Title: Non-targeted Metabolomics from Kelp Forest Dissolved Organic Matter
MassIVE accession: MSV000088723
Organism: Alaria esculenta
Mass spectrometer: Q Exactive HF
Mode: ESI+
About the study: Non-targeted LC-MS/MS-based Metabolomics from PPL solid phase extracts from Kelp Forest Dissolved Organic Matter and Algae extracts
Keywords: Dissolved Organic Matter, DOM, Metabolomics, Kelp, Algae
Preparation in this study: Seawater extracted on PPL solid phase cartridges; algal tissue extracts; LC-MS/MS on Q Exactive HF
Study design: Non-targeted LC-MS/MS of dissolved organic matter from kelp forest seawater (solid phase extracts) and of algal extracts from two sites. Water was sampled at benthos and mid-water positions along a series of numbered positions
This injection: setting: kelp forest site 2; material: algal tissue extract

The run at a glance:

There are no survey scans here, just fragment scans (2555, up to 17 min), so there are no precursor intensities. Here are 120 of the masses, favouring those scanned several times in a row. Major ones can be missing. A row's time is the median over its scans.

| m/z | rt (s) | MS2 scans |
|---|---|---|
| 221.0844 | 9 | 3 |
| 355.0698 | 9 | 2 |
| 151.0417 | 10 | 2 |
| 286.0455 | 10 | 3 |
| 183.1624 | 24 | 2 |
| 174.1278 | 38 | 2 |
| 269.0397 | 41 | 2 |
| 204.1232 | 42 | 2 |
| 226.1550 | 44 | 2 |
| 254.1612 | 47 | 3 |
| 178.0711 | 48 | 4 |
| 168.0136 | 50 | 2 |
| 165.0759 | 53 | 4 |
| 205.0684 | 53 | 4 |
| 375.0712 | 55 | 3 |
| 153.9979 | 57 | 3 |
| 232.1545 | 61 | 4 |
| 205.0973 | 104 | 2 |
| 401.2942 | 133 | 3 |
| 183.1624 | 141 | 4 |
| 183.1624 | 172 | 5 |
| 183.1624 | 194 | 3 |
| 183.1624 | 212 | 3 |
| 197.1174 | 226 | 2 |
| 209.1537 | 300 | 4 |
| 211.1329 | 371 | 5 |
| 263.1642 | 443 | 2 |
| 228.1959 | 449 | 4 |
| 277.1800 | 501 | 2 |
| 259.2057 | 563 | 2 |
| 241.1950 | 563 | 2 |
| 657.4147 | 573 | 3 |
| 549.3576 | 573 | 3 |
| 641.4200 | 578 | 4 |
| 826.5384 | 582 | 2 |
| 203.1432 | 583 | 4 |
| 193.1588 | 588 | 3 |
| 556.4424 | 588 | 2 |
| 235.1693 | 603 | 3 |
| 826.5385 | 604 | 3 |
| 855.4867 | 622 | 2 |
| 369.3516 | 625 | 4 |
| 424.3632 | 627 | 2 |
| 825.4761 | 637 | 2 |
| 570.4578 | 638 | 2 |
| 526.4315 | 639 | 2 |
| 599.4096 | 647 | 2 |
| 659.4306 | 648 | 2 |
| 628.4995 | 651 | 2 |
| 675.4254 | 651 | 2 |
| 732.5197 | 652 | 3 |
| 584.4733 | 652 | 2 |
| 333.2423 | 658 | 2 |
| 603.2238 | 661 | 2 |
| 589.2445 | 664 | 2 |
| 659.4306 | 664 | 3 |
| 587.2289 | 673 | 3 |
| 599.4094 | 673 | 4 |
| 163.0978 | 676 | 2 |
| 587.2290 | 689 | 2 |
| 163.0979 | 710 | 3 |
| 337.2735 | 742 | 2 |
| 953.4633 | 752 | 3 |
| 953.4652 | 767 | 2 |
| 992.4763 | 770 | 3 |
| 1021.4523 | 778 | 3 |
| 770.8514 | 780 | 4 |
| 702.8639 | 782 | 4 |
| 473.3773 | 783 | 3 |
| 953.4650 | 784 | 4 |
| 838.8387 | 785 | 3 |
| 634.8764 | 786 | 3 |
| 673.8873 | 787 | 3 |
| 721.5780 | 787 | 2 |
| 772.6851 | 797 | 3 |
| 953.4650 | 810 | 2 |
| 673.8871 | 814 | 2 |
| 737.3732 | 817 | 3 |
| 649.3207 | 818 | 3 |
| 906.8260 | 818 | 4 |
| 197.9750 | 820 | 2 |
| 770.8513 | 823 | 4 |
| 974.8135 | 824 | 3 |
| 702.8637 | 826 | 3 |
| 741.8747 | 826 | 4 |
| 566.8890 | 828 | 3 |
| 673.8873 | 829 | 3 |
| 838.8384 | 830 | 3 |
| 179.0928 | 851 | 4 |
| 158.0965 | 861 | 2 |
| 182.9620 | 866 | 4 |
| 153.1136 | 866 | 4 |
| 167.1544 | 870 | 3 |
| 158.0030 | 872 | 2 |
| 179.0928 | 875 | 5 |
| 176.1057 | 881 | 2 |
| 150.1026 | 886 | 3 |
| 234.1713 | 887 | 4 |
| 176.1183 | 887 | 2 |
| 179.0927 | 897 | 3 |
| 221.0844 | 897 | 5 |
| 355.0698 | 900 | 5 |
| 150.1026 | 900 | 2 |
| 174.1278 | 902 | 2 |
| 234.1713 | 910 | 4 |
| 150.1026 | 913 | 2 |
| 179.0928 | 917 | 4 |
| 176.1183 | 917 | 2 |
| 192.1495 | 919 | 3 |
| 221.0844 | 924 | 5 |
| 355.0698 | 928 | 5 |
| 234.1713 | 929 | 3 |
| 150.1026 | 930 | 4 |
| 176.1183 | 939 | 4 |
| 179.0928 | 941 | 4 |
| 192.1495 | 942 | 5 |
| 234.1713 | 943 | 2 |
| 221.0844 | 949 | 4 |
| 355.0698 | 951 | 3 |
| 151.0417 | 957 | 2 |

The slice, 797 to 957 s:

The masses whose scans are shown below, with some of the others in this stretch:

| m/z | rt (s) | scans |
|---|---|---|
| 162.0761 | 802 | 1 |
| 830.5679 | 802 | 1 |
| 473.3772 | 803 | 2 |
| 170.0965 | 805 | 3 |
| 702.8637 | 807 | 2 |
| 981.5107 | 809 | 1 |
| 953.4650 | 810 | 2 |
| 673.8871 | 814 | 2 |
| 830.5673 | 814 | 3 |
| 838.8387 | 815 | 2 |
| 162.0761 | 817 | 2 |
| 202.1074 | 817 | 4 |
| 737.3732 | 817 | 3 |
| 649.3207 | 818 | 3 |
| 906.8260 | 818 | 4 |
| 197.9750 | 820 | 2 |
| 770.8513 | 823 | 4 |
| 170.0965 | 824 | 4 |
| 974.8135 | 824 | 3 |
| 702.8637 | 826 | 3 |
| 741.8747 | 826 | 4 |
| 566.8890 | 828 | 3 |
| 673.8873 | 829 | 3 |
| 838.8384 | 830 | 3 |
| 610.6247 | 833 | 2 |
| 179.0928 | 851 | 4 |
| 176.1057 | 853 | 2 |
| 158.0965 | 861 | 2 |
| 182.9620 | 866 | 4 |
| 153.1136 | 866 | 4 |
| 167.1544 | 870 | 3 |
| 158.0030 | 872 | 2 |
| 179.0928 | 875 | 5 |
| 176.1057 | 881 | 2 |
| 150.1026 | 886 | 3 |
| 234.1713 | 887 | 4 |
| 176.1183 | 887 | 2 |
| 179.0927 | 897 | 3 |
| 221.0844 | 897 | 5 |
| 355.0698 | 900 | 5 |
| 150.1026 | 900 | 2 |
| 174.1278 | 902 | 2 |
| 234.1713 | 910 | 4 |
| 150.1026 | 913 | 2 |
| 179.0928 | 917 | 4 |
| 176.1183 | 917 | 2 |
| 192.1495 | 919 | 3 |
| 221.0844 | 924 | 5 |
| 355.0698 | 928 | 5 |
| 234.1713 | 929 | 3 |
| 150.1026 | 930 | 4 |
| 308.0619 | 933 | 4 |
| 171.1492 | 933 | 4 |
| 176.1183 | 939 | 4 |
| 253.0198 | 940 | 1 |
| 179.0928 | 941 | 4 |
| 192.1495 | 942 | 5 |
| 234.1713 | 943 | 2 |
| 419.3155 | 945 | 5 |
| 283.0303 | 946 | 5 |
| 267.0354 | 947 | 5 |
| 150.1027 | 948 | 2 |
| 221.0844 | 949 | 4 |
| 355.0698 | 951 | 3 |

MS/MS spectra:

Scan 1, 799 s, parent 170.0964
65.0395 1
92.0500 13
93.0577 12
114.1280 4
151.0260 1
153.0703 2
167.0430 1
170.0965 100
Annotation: The ion is C12H12N+. Estimated probability 1.00. Class: Benzene and substituted derivatives.
Annotated peaks: m/z 170.0965 C12H12N+ (precursor); m/z 153.0703 C12H9+; m/z 93.0577 C6H7N+•; m/z 92.0500 C6H6N+; m/z 65.0395 C5H5+

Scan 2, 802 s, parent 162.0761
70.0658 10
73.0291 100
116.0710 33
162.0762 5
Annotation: The ion is C6H12NO4+. Estimated probability 0.99.
Annotated peaks: m/z 162.0762 C6H12NO4+ (precursor); m/z 116.0710 C5H10NO2+; m/z 73.0291 C3H5O2+; m/z 70.0658 C4H8N+

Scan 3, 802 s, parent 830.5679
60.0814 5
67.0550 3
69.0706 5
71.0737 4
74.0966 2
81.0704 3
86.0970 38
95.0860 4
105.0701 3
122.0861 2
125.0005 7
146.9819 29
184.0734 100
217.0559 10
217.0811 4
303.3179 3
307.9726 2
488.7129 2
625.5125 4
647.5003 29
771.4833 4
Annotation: The ion is C46H82NNaO8P+. Estimated probability 0.92. Class: Glycerophospholipids.
Annotated peaks: m/z 647.5003 C34H73NaO7P+; m/z 146.9819 C2H5NaO4P+; m/z 95.0860 C7H11+; m/z 86.0970 C5H12N+; m/z 69.0706 C5H9+; m/z 60.0814 C3H10N+

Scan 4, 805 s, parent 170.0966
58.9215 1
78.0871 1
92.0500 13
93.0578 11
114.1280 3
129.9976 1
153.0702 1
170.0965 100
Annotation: The ion is C12H12N+. Estimated probability 1.00. Class: Benzene and substituted derivatives.
Annotated peaks: m/z 170.0965 C12H12N+ (precursor); m/z 153.0702 C12H9+; m/z 93.0578 C6H7N+•; m/z 92.0500 C6H6N+

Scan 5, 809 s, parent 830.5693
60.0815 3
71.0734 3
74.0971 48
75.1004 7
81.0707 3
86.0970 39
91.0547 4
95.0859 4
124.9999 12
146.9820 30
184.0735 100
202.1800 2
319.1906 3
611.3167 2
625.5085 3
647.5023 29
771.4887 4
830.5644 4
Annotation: The ion is C46H82NNaO8P+. Estimated probability 0.92. Class: Glycerophospholipids.
Annotated peaks: m/z 830.5644 C46H82NNaO8P+ (precursor); m/z 146.9820 C2H5NaO4P+; m/z 95.0859 C7H11+; m/z 86.0970 C5H12N+; m/z 74.0971 C4H12N+

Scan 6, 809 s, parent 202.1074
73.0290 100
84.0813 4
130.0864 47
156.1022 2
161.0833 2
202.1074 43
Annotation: The ion is C9H16NO4+. Estimated probability 0.99.
Annotated peaks: m/z 202.1074 C9H16NO4+ (precursor); m/z 130.0864 C6H12NO2+; m/z 84.0813 C5H10N+; m/z 73.0290 C3H5O2+

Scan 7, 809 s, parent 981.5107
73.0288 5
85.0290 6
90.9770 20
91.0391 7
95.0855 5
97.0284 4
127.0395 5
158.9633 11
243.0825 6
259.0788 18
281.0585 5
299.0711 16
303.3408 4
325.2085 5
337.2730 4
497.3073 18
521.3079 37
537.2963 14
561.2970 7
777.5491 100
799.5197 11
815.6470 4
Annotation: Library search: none. Formula: undetermined. Low-mass fragments fit 127.0395 C6H7O3+, 95.0855 C7H11+, 91.0391 C3H7O3+, 85.0290 C4H5O2+, 73.0288 C3H5O2+.

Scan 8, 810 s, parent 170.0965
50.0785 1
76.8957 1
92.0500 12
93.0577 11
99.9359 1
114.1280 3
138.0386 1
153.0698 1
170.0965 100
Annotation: The ion is C12H12N+. Estimated probability 1.00. Class: Benzene and substituted derivatives.
Annotated peaks: m/z 170.0965 C12H12N+ (precursor); m/z 153.0698 C12H9+; m/z 93.0577 C6H7N+•; m/z 92.0500 C6H6N+

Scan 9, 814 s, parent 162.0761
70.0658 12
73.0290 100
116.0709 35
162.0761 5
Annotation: The ion is C6H12NO4+. Estimated probability 0.99.
Annotated peaks: m/z 162.0761 C6H12NO4+ (precursor); m/z 116.0709 C5H10NO2+; m/z 73.0290 C3H5O2+; m/z 70.0658 C4H8N+

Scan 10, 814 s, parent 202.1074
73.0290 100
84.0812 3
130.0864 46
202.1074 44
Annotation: The ion is C9H16NO4+. Estimated probability 0.99. Class: Carboxylic acids and derivatives.
Annotated peaks: m/z 202.1074 C9H16NO4+ (precursor); m/z 130.0864 C6H12NO2+; m/z 73.0290 C3H5O2+

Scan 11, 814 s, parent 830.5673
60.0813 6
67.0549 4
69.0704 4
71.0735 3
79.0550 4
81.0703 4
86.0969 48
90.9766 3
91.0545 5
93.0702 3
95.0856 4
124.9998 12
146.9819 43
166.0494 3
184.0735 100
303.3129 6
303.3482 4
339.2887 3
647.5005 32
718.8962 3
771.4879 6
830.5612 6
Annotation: The ion is C46H82NNaO8P+. Estimated probability 0.92.
Annotated peaks: m/z 830.5612 C46H82NNaO8P+ (precursor); m/z 647.5005 C34H73NaO7P+; m/z 146.9819 C2H5NaO4P+; m/z 95.0856 C7H11+; m/z 91.0545 C7H7+; m/z 86.0969 C5H12N+; m/z 79.0550 C6H7+; m/z 67.0549 C5H7+; m/z 60.0813 C3H10N+

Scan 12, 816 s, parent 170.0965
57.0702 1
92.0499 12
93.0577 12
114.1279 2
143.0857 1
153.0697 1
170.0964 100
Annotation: The ion is C12H12N+. Estimated probability 1.00. Class: Benzene and substituted derivatives.
Annotated peaks: m/z 170.0964 C12H12N+ (precursor); m/z 153.0697 C12H9+; m/z 143.0857 C11H11+; m/z 93.0577 C6H7N+•; m/z 92.0499 C6H6N+

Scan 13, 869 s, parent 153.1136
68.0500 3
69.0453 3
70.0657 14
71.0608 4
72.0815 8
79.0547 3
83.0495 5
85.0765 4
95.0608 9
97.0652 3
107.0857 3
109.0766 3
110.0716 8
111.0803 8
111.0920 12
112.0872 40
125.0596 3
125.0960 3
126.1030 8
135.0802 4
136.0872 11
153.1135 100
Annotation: The ion is C7H13N4+. Estimated probability 0.99.
Annotated peaks: m/z 153.1135 C7H13N4+ (precursor); m/z 136.0872 C7H10N3+; m/z 135.0802 C7H9N3+•; m/z 126.1030 C6H12N3+; m/z 112.0872 C5H10N3+; m/z 111.0920 C6H11N2+; m/z 110.0716 C5H8N3+; m/z 109.0766 C6H9N2+; m/z 95.0608 C5H7N2+; m/z 85.0765 C4H9N2+; m/z 72.0815 C4H10N+; m/z 71.0608 C3H7N2+; m/z 70.0657 C4H8N+; m/z 69.0453 C3H5N2+; m/z 68.0500 C4H6N+

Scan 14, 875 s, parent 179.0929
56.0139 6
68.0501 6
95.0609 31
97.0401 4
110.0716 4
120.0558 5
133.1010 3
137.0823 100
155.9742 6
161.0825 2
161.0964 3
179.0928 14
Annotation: The ion is C8H11N4O+. Estimated probability 1.00.
Annotated peaks: m/z 179.0928 C8H11N4O+ (precursor); m/z 137.0823 C6H9N4+; m/z 120.0558 C6H6N3+; m/z 97.0401 C4H5N2O+; m/z 95.0609 C5H7N2+; m/z 68.0501 C4H6N+; m/z 56.0139 C2H2NO+

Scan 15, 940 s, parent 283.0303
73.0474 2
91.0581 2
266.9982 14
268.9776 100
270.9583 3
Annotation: Reads as inorganic or metal-containing ion. Estimated probability 0.80.

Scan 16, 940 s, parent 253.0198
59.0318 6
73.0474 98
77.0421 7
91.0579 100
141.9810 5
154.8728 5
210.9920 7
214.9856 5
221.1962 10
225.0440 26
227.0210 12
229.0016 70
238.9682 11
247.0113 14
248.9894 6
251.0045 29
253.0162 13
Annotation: Reads as iron adduct ion (FeC7H17O4S+). Estimated probability 0.92.

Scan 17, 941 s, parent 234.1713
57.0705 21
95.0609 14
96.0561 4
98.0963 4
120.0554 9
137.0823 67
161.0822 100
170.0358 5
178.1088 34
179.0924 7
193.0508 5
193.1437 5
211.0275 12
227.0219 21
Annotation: Likely formula C12H19N5 ([M+H]+, ion C12H20N5+). Estimated probability 0.75.
Annotated peaks: m/z 178.1088 C8H12N5+; m/z 161.0822 C8H9N4+; m/z 137.0823 C6H9N4+; m/z 120.0554 C6H6N3+; m/z 95.0609 C5H7N2+; m/z 57.0705 C4H9+

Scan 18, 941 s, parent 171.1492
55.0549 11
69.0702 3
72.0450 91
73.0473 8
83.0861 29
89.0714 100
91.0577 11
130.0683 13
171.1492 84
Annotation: Likely formula C9H18N2O ([M+H]+, ion C9H19N2O+). Estimated probability 0.89.
Structure candidates for C9H18N2O [M+H]+, most likely first: 0.15 3-Cyclohexyl-1,1-dimethylurea, CN(C)C(=O)NC1CCCCC1; 0.85 other
Annotated peaks: m/z 171.1492 C9H19N2O+ (precursor); m/z 89.0714 C3H9N2O+; m/z 83.0861 C6H11+; m/z 72.0450 C3H6NO+; m/z 55.0549 C4H7+

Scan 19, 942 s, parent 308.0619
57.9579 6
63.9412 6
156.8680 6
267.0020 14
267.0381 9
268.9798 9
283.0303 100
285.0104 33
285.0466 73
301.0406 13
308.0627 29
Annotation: Reads as metal adduct ion. Estimated probability 0.62.

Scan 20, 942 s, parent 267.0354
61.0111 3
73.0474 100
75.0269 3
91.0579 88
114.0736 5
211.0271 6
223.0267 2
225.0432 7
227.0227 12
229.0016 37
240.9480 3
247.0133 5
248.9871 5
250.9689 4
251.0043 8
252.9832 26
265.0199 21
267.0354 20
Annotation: Reads as metal adduct ion. This scan alone may not settle the call. Estimated probability 0.95.

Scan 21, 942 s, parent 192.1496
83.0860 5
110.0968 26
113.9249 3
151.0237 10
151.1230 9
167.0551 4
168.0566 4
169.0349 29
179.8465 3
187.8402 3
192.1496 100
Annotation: Best ion formula, uncertain: C11H18N3+.

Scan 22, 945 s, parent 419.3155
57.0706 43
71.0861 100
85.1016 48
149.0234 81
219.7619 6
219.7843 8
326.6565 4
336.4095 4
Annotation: Likely formula C26H42O4 ([M+H]+, ion C26H43O4+). Estimated probability 0.97. Class: Benzene and substituted derivatives.
Annotated peaks: m/z 149.0234 C8H5O3+; m/z 85.1016 C6H13+; m/z 71.0861 C5H11+; m/z 57.0706 C4H9+

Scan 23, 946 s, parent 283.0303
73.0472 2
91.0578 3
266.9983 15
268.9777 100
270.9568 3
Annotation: Reads as inorganic or metal-containing ion. Estimated probability 0.80.

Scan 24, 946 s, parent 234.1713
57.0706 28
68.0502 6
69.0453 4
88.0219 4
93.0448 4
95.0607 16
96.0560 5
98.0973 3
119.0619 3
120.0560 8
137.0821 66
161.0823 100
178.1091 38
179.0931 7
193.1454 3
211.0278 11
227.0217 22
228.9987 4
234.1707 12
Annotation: Likely formula C12H19N5 ([M+H]+, ion C12H20N5+). Estimated probability 0.75.
Annotated peaks: m/z 234.1707 C12H20N5+ (precursor); m/z 178.1091 C8H12N5+; m/z 161.0823 C8H9N4+; m/z 137.0821 C6H9N4+; m/z 120.0560 C6H6N3+; m/z 96.0560 C4H6N3+; m/z 95.0607 C5H7N2+; m/z 68.0502 C4H6N+; m/z 57.0706 C4H9+

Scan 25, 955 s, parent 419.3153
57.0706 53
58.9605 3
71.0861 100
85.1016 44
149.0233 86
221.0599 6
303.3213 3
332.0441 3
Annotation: Likely formula C26H42O4 ([M+H]+, ion C26H43O4+). Estimated probability 0.98. Class: Benzene and substituted derivatives.
Annotated peaks: m/z 149.0233 C8H5O3+; m/z 85.1016 C6H13+; m/z 71.0861 C5H11+; m/z 57.0706 C4H9+

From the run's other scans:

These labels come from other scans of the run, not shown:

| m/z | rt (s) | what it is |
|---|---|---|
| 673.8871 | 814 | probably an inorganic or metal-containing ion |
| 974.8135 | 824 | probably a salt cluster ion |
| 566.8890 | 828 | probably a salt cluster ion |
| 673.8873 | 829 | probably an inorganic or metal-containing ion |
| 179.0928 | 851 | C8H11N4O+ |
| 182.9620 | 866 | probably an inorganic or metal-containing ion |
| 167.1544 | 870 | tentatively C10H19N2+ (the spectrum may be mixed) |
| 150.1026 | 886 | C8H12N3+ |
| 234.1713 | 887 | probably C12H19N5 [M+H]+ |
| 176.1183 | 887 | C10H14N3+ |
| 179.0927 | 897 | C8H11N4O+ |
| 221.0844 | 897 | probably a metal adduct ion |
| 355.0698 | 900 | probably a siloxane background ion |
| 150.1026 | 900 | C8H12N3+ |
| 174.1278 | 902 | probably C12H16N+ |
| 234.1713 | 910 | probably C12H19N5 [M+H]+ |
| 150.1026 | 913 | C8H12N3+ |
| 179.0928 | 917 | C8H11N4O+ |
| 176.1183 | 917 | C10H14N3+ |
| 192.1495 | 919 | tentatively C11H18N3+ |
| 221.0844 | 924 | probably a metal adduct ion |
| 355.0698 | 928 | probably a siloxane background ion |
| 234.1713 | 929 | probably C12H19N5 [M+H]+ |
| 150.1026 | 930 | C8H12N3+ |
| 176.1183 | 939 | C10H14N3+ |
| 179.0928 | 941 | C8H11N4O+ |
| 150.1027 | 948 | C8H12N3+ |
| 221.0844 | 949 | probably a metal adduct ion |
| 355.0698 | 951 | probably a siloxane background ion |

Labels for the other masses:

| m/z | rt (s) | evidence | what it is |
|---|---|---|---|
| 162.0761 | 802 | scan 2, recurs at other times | C6H12NO4+ (perhaps background, or a peak's tail) |
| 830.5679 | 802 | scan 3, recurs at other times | C46H82NNaO8P+ (perhaps background, or a peak's tail) |
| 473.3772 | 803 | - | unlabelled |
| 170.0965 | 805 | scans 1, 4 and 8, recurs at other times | C12H12N+ (perhaps background, or a peak's tail) |
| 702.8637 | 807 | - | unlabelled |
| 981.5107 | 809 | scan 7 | unlabelled |
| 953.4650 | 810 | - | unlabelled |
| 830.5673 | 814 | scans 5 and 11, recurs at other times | C46H82NNaO8P+ (perhaps background, or a peak's tail) |
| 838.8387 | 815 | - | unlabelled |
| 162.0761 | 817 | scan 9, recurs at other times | C6H12NO4+ (perhaps background, or a peak's tail) |
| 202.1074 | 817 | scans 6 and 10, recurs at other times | C9H16NO4+ (perhaps background, or a peak's tail) |
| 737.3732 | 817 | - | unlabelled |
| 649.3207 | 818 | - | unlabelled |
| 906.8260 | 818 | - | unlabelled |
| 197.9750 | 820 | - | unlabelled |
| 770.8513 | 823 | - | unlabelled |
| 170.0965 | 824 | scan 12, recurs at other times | C12H12N+ (perhaps background, or a peak's tail) |
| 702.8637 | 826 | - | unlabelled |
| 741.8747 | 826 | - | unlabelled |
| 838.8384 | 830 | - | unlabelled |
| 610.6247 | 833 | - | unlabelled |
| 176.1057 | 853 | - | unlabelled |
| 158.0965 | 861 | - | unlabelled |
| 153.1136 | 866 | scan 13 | C7H13N4+ |
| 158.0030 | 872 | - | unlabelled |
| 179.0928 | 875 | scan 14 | C8H11N4O+ |
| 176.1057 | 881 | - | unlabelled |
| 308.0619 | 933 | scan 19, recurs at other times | probably a metal adduct ion (perhaps background, or a peak's tail) |
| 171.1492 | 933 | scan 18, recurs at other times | probably C9H18N2O [M+H]+ (perhaps background, or a peak's tail) |
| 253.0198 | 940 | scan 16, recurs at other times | probably an iron adduct ion (perhaps background, or a peak's tail) |
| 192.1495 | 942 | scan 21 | tentatively C11H18N3+ |
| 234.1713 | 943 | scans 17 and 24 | probably C12H19N5 [M+H]+ |
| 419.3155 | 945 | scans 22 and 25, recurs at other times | probably C26H42O4 [M+H]+ (perhaps background, or a peak's tail) |
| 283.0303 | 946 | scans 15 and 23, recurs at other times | probably an inorganic or metal-containing ion (perhaps background, or a peak's tail) |
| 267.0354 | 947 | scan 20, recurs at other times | probably a metal adduct ion (perhaps background, or a peak's tail) |